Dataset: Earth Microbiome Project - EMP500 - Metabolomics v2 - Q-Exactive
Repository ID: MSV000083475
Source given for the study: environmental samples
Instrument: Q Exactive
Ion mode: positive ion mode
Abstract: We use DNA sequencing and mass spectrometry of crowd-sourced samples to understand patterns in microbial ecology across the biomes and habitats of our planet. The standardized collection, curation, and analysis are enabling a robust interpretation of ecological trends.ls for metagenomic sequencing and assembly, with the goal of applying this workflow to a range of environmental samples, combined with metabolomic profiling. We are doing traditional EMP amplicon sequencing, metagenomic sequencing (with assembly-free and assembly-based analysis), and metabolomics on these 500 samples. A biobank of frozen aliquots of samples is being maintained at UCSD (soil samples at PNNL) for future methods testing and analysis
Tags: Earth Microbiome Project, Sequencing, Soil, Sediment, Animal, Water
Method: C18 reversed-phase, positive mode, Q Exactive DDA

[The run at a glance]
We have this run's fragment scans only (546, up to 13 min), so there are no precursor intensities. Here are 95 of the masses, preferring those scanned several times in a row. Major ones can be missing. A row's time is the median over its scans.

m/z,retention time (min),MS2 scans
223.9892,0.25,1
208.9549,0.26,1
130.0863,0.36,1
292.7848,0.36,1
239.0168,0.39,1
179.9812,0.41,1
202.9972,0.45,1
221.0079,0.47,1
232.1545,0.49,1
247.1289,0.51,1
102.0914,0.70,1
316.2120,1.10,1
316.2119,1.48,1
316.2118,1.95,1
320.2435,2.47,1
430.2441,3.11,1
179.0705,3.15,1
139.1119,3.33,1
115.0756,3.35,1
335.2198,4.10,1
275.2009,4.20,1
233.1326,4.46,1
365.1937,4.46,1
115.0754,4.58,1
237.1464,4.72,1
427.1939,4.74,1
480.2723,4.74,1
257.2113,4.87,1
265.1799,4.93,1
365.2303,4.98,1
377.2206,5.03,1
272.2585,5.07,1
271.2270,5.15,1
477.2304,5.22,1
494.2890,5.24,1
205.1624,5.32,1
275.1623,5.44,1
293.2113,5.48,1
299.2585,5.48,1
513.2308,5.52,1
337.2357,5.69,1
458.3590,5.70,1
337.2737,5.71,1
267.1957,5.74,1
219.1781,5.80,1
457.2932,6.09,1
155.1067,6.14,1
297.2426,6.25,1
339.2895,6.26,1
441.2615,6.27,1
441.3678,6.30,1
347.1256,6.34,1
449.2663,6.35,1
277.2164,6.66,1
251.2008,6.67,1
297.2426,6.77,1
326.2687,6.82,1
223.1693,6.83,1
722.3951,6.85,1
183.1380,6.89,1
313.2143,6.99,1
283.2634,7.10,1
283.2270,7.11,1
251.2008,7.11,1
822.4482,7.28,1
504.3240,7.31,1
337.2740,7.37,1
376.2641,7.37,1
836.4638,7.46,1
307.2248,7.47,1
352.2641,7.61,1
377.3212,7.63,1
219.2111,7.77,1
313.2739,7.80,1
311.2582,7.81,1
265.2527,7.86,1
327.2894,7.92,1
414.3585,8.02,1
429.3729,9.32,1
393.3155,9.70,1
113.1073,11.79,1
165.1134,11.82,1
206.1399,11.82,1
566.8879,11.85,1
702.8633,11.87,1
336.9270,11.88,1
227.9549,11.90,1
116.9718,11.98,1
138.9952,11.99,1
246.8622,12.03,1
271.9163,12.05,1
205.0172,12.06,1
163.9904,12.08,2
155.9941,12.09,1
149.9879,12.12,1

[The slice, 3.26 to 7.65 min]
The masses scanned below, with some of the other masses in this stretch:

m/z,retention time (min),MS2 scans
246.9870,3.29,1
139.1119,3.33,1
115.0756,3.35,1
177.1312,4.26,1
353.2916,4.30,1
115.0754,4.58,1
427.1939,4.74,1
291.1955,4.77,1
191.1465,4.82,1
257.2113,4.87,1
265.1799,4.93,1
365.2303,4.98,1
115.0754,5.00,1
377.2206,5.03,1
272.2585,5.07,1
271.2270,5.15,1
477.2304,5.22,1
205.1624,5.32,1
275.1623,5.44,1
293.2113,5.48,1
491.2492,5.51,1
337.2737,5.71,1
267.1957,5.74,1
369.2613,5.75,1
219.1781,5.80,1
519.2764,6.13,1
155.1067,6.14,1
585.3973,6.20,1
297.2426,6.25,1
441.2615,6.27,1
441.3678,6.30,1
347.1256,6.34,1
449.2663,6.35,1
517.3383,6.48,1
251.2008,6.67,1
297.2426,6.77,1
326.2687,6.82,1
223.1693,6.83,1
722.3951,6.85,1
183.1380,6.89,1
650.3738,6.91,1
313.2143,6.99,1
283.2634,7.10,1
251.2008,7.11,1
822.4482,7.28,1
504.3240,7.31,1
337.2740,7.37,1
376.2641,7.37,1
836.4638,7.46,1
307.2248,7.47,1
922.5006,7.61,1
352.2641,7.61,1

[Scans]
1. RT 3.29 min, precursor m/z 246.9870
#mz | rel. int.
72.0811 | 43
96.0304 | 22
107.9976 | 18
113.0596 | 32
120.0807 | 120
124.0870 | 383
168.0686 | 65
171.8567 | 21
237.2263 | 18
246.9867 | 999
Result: No confident match or formula.

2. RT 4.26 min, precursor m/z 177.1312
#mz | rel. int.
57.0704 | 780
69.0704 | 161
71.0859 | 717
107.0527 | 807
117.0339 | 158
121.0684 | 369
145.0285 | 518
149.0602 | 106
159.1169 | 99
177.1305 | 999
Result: Ion formula probably C9H21OS+. This spectrum alone may not be enough to confirm it. (p = 0.67).
Assigned peaks: 177.1305 C9H21OS+ precursor; 121.0684 C5H13OS+ loss of C4H8; 107.0527 C4H11OS+ loss of C5H10; 71.0859 C5H11+; 69.0704 C5H9+; 57.0704 C4H9+

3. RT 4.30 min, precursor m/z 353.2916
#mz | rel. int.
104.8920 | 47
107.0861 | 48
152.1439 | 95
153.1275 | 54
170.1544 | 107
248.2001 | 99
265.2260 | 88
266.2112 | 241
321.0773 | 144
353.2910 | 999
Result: Ion formula probably C19H37N4O2+. A better scan would help confirm this. (p = 0.88).
Assigned peaks: 353.2910 C19H37N4O2+ precursor; 266.2112 C16H28NO2+ loss of C3H9N3; 170.1544 C10H20NO+; 153.1275 C10H17O+; 152.1439 C10H18N+; 107.0861 C8H11+

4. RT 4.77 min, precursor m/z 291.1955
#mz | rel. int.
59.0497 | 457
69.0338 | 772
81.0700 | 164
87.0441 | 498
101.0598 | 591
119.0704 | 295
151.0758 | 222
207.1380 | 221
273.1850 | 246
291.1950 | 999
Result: Ion formula C18H27O3+; adduct and structure open. (p = 0.99).
Assigned peaks: 291.1950 C18H27O3+ precursor; 273.1850 C18H25O2+ loss of H2O; 207.1380 C13H19O2+ loss of C5H8O; 151.0758 C9H11O2+; 119.0704 C5H11O3+; 101.0598 C5H9O2+; 87.0441 C4H7O2+; 81.0700 C6H9+; 69.0338 C4H5O+; 59.0497 C3H7O+

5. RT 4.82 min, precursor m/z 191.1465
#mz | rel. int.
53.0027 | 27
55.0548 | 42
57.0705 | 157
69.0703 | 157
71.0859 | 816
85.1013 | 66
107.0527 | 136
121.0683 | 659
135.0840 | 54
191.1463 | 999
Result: Likely formula C10H22OS ([M+H]+, ion C10H23OS+). (p = 0.86).
Assigned peaks: 191.1463 C10H23OS+ precursor; 135.0840 C6H15OS+ loss of C4H8; 121.0683 C5H13OS+ loss of C5H10; 107.0527 C4H11OS+ loss of C6H12; 85.1013 C6H13+; 71.0859 C5H11+; 69.0703 C5H9+; 57.0705 C4H9+; 55.0548 C4H7+

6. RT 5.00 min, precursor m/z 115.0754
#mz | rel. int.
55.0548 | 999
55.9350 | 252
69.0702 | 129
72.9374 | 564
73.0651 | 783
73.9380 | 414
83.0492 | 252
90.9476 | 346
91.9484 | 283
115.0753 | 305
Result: Ion formula C6H11O2+; adduct and structure open.

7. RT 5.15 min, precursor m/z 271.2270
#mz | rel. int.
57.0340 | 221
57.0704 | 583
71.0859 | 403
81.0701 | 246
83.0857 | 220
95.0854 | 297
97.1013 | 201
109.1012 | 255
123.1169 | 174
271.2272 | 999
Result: Likely the lipid MG 13:0 (C16H32O4, [M+H-H2O]+). (p = 0.87).
Assigned peaks: 271.2272 C16H31O3+ precursor; 123.1169 C9H15+; 109.1012 C8H13+; 97.1013 C7H13+; 95.0854 C7H11+; 83.0857 C6H11+; 81.0701 C6H9+; 71.0859 C5H11+; 57.0704 C4H9+; 57.0340 C3H5O+

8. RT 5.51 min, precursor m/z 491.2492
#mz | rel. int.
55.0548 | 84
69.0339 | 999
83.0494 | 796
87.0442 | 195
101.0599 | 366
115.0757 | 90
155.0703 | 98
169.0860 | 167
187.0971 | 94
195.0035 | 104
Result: Likely formula C23H38O11 ([M+H]+, ion C23H39O11+). (p = 0.89). Class: Carboxylic acids and derivatives.
Assigned peaks: 187.0971 C9H15O4+; 169.0860 C9H13O3+; 155.0703 C8H11O3+; 115.0757 C6H11O2+; 101.0599 C5H9O2+; 87.0442 C4H7O2+; 83.0494 C5H7O+; 69.0339 C4H5O+; 55.0548 C4H7+

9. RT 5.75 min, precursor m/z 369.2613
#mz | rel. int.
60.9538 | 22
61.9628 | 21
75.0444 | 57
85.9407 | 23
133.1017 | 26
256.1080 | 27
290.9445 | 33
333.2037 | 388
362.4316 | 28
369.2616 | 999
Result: By mass alone: 133.1017 C10H13+, 75.0444 C3H7O2+.

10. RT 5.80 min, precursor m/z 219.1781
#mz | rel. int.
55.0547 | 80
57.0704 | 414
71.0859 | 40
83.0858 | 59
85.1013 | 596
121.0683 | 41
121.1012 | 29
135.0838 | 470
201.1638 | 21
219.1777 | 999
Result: Likely formula C12H26OS ([M+H]+, ion C12H27OS+). (p = 0.84).
Assigned peaks: 219.1777 C12H27OS+ precursor; 135.0838 C6H15OS+ loss of C6H12; 121.0683 C5H13OS+ loss of C7H14; 85.1013 C6H13+; 83.0858 C6H11+; 71.0859 C5H11+; 57.0704 C4H9+; 55.0547 C4H7+

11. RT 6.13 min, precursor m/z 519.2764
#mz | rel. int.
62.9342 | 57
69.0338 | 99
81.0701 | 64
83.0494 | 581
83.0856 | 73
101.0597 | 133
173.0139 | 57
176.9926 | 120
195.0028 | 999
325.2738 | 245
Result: By mass alone: 101.0597 C5H9O2+, 83.0856 C6H11+, 83.0494 C5H7O+, 81.0701 C6H9+, 69.0338 C4H5O+.

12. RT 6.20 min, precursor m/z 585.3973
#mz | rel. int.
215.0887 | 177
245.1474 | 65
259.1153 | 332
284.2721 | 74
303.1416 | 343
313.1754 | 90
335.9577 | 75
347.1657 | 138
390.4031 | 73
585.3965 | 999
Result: Ion formula probably C30H58NaO9+. A better scan would help confirm this. (p = 0.69).
Assigned peaks: 585.3965 C30H58NaO9+ precursor; 303.1416 C12H24NaO7+; 259.1153 C10H20NaO6+; 215.0887 C8H16NaO5+

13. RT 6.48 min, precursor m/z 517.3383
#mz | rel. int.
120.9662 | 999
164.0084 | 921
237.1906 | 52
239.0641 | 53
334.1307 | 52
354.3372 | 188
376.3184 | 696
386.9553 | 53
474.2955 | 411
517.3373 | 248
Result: Ion formula C24H51N2NaO6P+; adduct and structure open. (p = 0.98).
Assigned peaks: 517.3373 C24H51N2NaO6P+ precursor; 474.2955 C22H46NNaO6P+ loss of C2H5N; 376.3184 C22H43NNaO2+; 354.3372 C22H44NO2+; 164.0084 C2H8NNaO4P+

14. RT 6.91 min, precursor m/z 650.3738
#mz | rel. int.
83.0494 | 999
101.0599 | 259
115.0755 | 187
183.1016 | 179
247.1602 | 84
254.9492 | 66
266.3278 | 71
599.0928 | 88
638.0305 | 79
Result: Likely formula C31H52O13 ([M+NH4]+, ion C31H56NO13+). (p = 0.82). Class: Carboxylic acids and derivatives.
Chance of each structure for C31H52O13 [M+NH4]+: COC(=O)C(OC(=O)C(OC(=O)C(OC(=O)C(OC(=O)C(OC(=O)C(O)C(C)C)C(C)C)C(C)C)C(C)C)C(C)C)C(C)C: 0.10; other: 0.90
Assigned peaks: 183.1016 C10H15O3+; 115.0755 C6H11O2+; 101.0599 C5H9O2+; 83.0494 C5H7O+

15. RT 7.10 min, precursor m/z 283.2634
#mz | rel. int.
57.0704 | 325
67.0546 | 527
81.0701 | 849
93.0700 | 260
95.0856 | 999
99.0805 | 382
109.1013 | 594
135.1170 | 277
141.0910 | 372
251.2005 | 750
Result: Likely formula C18H34O2 ([M+H]+, ion C18H35O2+). (p = 0.78).
Assigned peaks: 141.0910 C8H13O2+; 135.1170 C10H15+; 109.1013 C8H13+; 99.0805 C6H11O+; 95.0856 C7H11+; 93.0700 C7H9+; 81.0701 C6H9+; 67.0546 C5H7+; 57.0704 C4H9+

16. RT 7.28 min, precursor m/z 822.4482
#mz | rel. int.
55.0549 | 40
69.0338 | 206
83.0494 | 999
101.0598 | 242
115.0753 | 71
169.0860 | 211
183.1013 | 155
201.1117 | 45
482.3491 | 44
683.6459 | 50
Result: Ion formula probably C39H68NO17+. (p = 0.51).
Assigned peaks: 482.3491 C27H48NO6+; 201.1117 C10H17O4+; 183.1013 C10H15O3+; 169.0860 C9H13O3+; 115.0753 C6H11O2+; 101.0598 C5H9O2+; 83.0494 C5H7O+; 69.0338 C4H5O+; 55.0549 C4H7+

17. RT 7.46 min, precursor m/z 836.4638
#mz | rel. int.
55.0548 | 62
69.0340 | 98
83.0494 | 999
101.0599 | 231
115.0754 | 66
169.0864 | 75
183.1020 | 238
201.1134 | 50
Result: By mass alone: 169.0864 C9H13O3+, 115.0754 C6H11O2+, 101.0599 C5H9O2+, 83.0494 C5H7O+, 69.0340 C4H5O+.

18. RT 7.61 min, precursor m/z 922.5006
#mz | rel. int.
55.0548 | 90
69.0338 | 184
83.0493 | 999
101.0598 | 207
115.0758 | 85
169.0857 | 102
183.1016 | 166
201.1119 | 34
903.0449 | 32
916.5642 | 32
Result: By mass alone: 115.0758 C6H11O2+, 101.0598 C5H9O2+, 83.0493 C5H7O+, 69.0338 C4H5O+.

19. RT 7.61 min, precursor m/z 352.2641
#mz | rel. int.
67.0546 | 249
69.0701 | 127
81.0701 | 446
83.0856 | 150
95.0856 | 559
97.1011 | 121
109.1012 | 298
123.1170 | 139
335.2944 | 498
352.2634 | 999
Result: Ion formula probably C24H34NO+. This ion alone may not settle the call. (p = 0.65).
Assigned peaks: 352.2634 C24H34NO+ precursor; 123.1170 C9H15+; 109.1012 C8H13+; 97.1011 C7H13+; 95.0856 C7H11+; 83.0856 C6H11+; 81.0701 C6H9+; 69.0701 C5H9+; 67.0546 C5H7+

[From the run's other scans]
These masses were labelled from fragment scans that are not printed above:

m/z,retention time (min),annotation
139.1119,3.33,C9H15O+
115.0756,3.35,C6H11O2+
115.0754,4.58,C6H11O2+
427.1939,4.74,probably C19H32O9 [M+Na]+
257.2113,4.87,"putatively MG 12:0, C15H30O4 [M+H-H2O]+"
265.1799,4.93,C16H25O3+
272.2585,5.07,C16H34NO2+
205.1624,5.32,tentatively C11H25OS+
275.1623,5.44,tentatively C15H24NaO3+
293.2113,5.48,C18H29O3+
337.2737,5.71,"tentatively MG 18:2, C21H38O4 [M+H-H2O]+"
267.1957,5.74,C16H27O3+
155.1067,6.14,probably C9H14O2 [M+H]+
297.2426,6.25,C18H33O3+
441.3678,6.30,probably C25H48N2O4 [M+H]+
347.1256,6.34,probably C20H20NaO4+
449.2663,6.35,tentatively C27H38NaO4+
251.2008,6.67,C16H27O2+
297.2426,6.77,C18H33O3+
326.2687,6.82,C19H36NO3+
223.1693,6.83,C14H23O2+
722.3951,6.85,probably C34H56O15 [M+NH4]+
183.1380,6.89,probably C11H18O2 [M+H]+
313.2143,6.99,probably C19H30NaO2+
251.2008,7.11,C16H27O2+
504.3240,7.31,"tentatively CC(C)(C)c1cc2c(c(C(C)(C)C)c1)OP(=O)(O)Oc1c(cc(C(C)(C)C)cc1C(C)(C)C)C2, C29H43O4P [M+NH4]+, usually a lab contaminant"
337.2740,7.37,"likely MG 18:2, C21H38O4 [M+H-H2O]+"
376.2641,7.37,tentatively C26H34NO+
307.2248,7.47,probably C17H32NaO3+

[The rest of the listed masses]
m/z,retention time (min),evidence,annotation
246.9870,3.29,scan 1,not assigned
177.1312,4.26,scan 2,tentatively C9H21OS+
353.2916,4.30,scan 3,tentatively C19H37N4O2+
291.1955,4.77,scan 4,C18H27O3+
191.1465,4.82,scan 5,probably C10H22OS [M+H]+
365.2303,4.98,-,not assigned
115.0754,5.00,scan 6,probably C6H11O2+
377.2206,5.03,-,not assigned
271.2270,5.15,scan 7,"likely MG 13:0, C16H32O4 [M+H-H2O]+, often an added standard"
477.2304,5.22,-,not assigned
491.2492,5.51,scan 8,probably C23H38O11 [M+H]+
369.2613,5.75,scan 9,not assigned
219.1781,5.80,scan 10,probably C12H26OS [M+H]+
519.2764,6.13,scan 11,not assigned
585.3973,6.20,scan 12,tentatively C30H58NaO9+
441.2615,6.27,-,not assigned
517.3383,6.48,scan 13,C24H51N2NaO6P+
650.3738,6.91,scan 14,probably C31H52O13 [M+NH4]+
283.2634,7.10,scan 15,probably C18H34O2 [M+H]+
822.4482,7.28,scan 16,tentatively C39H68NO17+
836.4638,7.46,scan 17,not assigned
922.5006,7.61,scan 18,not assigned
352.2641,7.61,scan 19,tentatively C24H34NO+